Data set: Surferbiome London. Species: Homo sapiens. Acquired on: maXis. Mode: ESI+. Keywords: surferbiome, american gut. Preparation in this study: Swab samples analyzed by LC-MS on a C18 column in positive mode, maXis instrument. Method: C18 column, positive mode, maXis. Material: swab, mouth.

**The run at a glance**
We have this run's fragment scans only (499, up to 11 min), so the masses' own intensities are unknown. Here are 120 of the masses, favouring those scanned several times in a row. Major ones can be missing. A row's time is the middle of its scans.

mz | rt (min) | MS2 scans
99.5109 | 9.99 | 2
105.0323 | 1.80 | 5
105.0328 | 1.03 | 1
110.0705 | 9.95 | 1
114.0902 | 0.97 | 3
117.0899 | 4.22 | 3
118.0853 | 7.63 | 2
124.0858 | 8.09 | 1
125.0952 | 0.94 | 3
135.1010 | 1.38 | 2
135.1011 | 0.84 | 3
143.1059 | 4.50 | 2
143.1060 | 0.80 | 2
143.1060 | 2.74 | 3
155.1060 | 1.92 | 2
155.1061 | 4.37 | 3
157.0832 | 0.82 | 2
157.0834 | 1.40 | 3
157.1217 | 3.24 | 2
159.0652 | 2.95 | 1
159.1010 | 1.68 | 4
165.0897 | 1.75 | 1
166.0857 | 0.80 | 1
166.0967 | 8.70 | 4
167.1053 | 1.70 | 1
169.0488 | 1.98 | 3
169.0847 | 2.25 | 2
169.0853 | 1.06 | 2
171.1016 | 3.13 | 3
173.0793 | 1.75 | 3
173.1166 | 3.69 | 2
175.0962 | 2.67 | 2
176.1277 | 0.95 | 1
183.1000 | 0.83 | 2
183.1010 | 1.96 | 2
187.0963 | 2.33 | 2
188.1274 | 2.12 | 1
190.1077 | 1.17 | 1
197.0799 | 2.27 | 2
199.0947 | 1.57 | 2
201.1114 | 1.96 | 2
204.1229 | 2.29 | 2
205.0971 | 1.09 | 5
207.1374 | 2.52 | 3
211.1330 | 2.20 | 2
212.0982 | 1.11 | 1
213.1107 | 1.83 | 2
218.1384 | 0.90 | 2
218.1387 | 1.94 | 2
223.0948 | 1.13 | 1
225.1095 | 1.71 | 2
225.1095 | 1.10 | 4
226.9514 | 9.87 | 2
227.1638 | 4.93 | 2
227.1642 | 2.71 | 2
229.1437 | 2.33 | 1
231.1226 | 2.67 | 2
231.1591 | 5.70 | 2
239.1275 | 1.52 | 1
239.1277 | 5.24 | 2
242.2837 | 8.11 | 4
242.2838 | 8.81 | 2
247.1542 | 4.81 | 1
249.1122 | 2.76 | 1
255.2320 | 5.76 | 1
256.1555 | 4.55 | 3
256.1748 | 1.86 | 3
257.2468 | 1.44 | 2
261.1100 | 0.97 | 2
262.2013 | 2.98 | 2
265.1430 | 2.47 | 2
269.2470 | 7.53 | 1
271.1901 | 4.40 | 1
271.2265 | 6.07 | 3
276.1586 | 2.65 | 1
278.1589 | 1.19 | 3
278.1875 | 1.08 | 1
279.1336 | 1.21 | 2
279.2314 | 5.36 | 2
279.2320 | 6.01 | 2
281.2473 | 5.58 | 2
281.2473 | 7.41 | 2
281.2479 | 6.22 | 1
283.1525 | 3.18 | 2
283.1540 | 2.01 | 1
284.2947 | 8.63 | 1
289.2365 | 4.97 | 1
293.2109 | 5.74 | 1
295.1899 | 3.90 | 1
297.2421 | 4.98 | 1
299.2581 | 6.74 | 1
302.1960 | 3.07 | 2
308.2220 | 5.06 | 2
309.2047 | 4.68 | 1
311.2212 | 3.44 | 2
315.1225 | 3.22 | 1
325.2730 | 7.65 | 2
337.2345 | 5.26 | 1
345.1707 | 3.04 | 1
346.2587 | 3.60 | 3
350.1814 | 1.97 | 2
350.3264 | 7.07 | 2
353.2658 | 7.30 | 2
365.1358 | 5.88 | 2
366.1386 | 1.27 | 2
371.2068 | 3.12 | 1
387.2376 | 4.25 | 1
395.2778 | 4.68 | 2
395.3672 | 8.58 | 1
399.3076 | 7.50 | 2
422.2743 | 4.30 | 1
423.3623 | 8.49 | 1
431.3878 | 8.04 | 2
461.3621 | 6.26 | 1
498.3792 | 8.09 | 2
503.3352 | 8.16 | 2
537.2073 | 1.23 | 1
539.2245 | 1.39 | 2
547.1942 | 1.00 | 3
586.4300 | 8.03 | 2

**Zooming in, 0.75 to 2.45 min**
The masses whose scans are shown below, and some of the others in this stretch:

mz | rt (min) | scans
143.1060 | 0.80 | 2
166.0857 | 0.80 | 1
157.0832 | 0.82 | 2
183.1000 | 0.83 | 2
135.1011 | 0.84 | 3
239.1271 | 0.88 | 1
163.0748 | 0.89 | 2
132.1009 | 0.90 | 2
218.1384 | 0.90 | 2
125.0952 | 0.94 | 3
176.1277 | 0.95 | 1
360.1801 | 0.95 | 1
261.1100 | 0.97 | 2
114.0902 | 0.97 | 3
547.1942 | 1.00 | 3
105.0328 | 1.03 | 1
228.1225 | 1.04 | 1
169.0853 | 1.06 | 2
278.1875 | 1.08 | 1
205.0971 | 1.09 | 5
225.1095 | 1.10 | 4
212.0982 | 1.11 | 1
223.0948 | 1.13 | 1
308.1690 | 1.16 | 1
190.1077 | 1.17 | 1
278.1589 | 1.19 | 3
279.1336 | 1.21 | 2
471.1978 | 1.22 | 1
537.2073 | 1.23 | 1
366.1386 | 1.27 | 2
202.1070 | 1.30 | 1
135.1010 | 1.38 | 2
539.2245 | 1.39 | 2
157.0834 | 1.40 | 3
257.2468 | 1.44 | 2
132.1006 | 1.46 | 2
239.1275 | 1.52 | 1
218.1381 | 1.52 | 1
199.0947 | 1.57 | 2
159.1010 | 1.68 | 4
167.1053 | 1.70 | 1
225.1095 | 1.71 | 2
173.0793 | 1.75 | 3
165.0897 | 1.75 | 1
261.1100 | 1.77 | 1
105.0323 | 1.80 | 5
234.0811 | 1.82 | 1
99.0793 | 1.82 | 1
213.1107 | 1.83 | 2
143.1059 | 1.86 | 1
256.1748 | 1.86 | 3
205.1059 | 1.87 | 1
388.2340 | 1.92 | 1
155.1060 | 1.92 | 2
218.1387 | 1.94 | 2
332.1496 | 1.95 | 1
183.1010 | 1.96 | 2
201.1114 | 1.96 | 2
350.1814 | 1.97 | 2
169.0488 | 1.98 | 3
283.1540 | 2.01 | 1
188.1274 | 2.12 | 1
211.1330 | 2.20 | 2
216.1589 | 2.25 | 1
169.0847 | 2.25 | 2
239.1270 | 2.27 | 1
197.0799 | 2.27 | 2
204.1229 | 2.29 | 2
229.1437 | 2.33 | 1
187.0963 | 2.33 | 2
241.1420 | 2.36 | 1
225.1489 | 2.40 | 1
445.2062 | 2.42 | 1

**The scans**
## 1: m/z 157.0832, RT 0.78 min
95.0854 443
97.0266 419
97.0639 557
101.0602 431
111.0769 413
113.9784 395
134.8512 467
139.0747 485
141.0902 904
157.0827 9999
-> Ion formula probably C6H14NaO3+. This ion alone may not settle the call.

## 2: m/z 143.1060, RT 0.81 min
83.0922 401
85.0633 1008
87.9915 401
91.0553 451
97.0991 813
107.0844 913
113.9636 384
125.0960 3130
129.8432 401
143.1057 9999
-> Ion formula probably C8H15O2+.

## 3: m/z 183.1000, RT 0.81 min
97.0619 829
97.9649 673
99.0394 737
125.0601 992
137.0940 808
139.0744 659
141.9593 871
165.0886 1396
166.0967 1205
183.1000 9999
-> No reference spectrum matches. No formula scored well. Precursor loses H2O to 165.0886, CH2O2 to 137.0940. Fragments with one fitting formula: 125.0601 C7H9O2+.

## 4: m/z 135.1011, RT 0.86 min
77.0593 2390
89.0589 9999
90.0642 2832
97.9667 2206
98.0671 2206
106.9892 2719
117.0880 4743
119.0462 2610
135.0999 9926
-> Ion formula probably C6H15O3+.

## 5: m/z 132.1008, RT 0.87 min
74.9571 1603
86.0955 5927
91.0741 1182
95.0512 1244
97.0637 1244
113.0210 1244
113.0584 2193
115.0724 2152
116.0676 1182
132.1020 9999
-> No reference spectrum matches. No formula scored well. Precursor loses H2O + NH3 to 97.0637, CH2O2 to 86.0955. Fragments with one fitting formula: 91.0741 C4H11O2+, 86.0955 C5H12N+.

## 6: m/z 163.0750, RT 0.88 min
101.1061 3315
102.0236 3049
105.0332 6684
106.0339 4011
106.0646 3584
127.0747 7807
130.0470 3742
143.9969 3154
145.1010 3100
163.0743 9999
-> Ion formula probably C10H11O2+. A better scan would help confirm this. Some main peaks are unassigned, so the spectrum may be mixed.

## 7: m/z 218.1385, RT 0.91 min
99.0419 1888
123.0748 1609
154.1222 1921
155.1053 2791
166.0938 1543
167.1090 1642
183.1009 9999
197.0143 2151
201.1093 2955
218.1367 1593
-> Ion formula C10H20NO4+; adduct and structure open.

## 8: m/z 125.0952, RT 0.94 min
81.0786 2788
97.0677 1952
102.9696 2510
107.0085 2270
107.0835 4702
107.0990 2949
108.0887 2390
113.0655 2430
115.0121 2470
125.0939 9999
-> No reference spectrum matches. No formula scored well. Precursor loses H2O to 107.0835.

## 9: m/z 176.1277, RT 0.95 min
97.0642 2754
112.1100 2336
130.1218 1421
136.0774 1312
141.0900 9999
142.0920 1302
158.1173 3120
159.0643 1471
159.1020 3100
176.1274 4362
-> Ion formula C8H18NO3+; adduct and structure open.
Assigned peaks: 176.1274 C8H18NO3+ (precursor) | 158.1173 C8H16NO2+ (loss of H2O) | 141.0900 C8H13O2+ (loss of H2O + NH3) | 130.1218 C7H16NO+ (loss of CH2O2) | 97.0642 C6H9O+

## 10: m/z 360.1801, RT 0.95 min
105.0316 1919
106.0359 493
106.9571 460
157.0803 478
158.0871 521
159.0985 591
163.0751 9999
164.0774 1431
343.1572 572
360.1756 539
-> Ion formula C20H26NO5+; adduct and structure open.
Assigned peaks: 360.1756 C20H26NO5+ (precursor) | 163.0751 C10H11O2+

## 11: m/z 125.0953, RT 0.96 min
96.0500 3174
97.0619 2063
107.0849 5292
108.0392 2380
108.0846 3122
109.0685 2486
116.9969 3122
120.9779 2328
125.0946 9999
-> Ion formula probably C8H13O+. A better scan would help confirm this.

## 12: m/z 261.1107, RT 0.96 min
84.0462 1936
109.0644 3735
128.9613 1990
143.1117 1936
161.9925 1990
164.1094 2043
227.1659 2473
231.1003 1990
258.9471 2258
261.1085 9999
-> Ion formula probably C13H18NaO4+. This ion alone may not settle the call. Some main peaks are unassigned, so the spectrum may be mixed.

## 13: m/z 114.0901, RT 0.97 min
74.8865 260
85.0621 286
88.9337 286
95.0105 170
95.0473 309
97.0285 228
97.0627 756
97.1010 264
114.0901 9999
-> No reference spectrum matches. No formula scored well. Precursor loses NH3 to 97.0627.

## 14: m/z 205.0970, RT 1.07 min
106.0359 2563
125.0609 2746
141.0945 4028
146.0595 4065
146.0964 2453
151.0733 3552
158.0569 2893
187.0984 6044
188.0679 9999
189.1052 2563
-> Ion formula probably C11H13N2O2+. Some main peaks are unassigned, so the spectrum may be mixed.

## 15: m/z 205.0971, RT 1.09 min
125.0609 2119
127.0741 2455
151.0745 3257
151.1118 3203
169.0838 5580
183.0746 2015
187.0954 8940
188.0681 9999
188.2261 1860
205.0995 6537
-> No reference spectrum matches. No formula scored well.

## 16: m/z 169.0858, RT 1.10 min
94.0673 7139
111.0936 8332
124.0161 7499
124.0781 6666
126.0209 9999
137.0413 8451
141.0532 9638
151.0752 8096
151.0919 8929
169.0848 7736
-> Likely formula C9H12O3 ([M+H]+, ion C9H13O3+).

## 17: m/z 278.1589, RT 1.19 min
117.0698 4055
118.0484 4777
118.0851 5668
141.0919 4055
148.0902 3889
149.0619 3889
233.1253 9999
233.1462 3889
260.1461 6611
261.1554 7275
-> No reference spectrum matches. No formula scored well. Precursor loses H2O to 260.1461. Fragments with one fitting formula: 118.0851 C5H12NO2+, 117.0698 C9H9+.

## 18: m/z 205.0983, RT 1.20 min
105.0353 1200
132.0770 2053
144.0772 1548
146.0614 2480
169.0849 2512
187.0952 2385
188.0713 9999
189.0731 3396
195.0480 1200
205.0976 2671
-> Ion formula probably C11H13N2O2+. Some main peaks are unassigned, so the spectrum may be mixed.

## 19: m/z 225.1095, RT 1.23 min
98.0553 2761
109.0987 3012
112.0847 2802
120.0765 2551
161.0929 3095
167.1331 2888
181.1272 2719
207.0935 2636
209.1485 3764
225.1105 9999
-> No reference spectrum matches. No formula scored well. Precursor loses CH2O2 + H2O to 161.0929.

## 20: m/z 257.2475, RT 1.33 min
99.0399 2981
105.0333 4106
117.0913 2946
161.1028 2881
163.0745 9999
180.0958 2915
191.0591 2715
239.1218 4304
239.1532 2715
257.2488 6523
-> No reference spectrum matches. No formula scored well. Fragments with one fitting formula: 117.0913 C6H13O2+.

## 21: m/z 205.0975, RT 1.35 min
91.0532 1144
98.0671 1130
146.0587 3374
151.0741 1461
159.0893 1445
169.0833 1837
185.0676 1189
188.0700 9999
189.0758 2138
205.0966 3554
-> Ion formula C11H13N2O2+; adduct and structure open.
Assigned peaks: 205.0966 C11H13N2O2+ (precursor) | 188.0700 C11H10NO2+ (loss of NH3) | 151.0741 C9H11O2+ (loss of C2H2N2) | 146.0587 C9H8NO+ (loss of C2H5NO) | 91.0532 C7H7+
Chance of each structure for C11H12N2O2 [M+H]+: Tryptophan, NC(Cc1c[nH]c2ccccc12)C(=O)O, p=0.24 | none of these, p=0.76

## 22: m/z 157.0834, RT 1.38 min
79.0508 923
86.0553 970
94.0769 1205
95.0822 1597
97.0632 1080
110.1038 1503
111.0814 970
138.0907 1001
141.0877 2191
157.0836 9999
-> Ion formula probably C6H14NaO3+. A better scan would help confirm this.

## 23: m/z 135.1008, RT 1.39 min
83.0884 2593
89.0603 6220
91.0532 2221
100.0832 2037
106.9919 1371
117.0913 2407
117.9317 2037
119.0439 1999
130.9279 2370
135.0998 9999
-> Ion formula C6H15O3+; adduct and structure open. A better scan would help confirm this.

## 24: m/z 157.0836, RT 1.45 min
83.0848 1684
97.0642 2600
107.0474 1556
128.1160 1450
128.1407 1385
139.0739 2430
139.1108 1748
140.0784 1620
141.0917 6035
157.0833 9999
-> Ion formula probably C6H14NaO3+. A better scan would help confirm this.

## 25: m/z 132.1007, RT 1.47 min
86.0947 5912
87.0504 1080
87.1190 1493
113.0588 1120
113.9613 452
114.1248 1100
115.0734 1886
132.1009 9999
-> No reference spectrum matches. No formula scored well. Precursor loses NH3 to 115.0734, CH2O2 to 86.0947.

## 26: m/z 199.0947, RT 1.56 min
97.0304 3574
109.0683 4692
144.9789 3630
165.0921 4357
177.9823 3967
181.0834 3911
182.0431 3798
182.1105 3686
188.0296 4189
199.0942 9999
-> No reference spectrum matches. No formula scored well. Precursor loses H2O to 181.0834.

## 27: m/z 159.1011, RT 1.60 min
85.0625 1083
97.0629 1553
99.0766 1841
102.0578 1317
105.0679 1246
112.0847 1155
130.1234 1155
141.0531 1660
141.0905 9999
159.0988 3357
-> Ion formula probably C8H15O3+.

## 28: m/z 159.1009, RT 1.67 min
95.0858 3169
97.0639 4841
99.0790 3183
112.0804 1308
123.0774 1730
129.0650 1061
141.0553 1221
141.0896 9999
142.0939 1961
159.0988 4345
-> Ion formula probably C8H15O3+.
Assigned peaks: 141.0896 C8H13O2+ (loss of H2O) | 97.0639 C6H9O+ (loss of C2H6O2) | 95.0858 C7H11+ (loss of CH2O2 + H2O)

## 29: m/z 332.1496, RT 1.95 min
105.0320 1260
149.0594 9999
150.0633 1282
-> Ion formula C18H22NO5+; adduct and structure open. This ion alone may not settle the call.
Assigned peaks: 149.0594 C9H9O2+

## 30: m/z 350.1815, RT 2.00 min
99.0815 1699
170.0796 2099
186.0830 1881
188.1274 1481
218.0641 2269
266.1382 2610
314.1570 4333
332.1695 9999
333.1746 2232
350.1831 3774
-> Ion formula probably C15H28NO8+.
Assigned peaks: 350.1831 C15H28NO8+ (precursor) | 332.1695 C15H26NO7+ (loss of H2O) | 314.1570 C15H24NO6+ (loss of 2 H2O) | 266.1382 C14H20NO4+ | 218.0641 C8H12NO6+ | 188.1274 C9H18NO3+ | 170.0796 C8H12NO3+

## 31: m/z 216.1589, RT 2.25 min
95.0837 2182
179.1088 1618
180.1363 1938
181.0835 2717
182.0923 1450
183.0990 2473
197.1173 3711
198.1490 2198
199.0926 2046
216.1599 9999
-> Ion formula probably C11H22NO3+. Some main peaks are unassigned, so the spectrum may be mixed.

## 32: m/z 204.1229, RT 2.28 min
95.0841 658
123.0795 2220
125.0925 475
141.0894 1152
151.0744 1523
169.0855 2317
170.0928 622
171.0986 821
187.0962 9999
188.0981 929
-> Likely formula C9H14O4 ([M+NH4]+, ion C9H18NO4+).
Assigned peaks: 187.0962 C9H15O4+ (loss of NH3) | 169.0855 C9H13O3+ (loss of H2O + NH3) | 151.0744 C9H11O2+ (loss of 2 H2O + NH3) | 141.0894 C8H13O2+ (loss of CH5NO2) | 123.0795 C8H11O+

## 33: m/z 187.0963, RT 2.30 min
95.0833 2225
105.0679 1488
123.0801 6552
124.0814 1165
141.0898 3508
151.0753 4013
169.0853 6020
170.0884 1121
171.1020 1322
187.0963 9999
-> Appears at about the same time as scan 32, and together they fit one molecule, C9H14O4, as [M+NH4]+ there and [M+H]+ here. So this ion is probably C9H15O4+.
Assigned peaks: 187.0963 C9H15O4+ (precursor) | 169.0853 C9H13O3+ (loss of H2O) | 151.0753 C9H11O2+ (loss of 2 H2O) | 141.0898 C8H13O2+ (loss of CH2O2) | 123.0801 C8H11O+ (loss of CH2O2 + H2O)
Chance of each structure for C9H14O4 [M+H]+: 3-(7-oxooxepan-2-yl)propanoic acid, O=C(O)CCC1CCCCC(=O)O1, p=0.06 | none of these, p=0.94

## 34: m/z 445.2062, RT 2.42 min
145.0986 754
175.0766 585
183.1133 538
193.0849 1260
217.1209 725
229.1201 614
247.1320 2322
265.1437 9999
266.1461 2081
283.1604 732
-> [M+H]+ of C21H32O10; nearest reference C1C(OC2OC(CO)C(O)C(O)C2O)CC2(C)OCC1(C)C2(O)C=CC(C)=CC(=O)O, or a close isomer. Belongs to Lipids and lipid-like molecules > Prenol lipids.
Assigned peaks: 265.1437 C15H21O4+ | 247.1320 C15H19O3+ | 229.1201 C15H17O2+ | 217.1209 C14H17O2+ | 193.0849 C11H13O3+

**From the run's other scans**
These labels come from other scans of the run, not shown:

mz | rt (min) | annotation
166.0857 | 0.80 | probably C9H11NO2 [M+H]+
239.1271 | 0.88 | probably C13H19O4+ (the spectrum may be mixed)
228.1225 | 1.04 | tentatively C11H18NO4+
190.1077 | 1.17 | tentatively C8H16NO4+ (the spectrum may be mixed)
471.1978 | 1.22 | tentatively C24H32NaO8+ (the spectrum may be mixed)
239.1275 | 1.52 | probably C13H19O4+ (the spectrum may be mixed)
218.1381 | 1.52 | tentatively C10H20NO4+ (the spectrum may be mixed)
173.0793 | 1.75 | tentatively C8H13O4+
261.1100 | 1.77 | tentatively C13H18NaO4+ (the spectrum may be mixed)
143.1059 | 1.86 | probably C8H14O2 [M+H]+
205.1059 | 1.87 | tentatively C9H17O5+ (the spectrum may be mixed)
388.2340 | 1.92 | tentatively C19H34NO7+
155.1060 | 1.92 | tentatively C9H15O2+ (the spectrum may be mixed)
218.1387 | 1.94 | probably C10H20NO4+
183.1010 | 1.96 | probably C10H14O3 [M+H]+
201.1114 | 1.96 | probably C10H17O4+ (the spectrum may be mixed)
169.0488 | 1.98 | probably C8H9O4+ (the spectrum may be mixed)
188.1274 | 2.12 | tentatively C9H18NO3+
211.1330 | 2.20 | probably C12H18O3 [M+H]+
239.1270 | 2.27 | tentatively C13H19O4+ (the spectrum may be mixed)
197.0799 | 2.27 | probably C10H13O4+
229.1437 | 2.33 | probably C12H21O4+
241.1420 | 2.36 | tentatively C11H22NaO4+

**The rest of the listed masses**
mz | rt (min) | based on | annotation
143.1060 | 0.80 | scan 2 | tentatively C8H15O2+
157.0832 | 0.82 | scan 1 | tentatively C6H14NaO3+
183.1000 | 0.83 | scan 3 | no label
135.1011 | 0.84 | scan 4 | tentatively C6H15O3+
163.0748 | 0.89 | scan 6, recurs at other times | tentatively C10H11O2+ (the spectrum may be mixed) (perhaps background, or a peak's tail)
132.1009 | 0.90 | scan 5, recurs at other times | no label (perhaps background, or a peak's tail)
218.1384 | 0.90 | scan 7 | probably C10H20NO4+
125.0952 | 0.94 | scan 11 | tentatively C8H13O+
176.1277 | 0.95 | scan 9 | C8H18NO3+
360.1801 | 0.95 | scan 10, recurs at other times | C20H26NO5+ (perhaps background, or a peak's tail)
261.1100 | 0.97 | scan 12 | tentatively C13H18NaO4+ (the spectrum may be mixed)
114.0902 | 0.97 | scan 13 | no label
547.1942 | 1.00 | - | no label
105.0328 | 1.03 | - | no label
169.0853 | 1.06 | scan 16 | probably C9H12O3 [M+H]+
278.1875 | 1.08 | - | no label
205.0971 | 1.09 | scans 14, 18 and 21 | tentatively C11H13N2O2+ (the spectrum may be mixed)
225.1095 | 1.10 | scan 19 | no label
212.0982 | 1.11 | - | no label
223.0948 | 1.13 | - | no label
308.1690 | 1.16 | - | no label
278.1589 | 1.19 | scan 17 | no label
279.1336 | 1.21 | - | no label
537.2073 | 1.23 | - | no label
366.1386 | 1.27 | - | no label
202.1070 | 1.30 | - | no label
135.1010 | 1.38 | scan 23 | probably C6H15O3+
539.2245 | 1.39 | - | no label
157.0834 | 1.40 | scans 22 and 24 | tentatively C6H14NaO3+
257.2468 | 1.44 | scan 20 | no label
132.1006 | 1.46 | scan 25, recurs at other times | no label (perhaps background, or a peak's tail)
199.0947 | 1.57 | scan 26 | no label
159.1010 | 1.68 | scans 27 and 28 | tentatively C8H15O3+
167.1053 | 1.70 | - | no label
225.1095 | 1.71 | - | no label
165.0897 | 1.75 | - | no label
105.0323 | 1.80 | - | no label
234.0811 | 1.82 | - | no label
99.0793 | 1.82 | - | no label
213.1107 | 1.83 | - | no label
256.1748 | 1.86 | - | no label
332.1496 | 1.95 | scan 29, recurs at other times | probably C18H22NO5+ (perhaps background, or a peak's tail)
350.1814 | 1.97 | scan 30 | tentatively C15H28NO8+
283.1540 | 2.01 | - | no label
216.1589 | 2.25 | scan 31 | tentatively C11H22NO3+ (the spectrum may be mixed)
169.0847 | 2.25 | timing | probably [M+H-H2O]+ of the molecule that gives 187.0963 (C9H14O4)
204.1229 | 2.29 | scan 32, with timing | probably [M+NH4]+ of the molecule that gives 187.0963 (C9H14O4)
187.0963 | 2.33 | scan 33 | probably C9H14O4 [M+H]+
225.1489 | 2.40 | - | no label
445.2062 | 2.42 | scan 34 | tentatively CC(C=CC1(O)C2(C)COC1(C)CC(OC1OC(CO)C(O)C(O)C1O)C2)=CC(=O)O or an isomer, C21H32O10 [M+H]+

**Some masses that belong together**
- At 2.33 min, 3 masses probably come from one molecule, C9H14O4: 187.0963 [M+H]+, 204.1229 [M+NH4]+ and 169.0847 [M+H-H2O]+.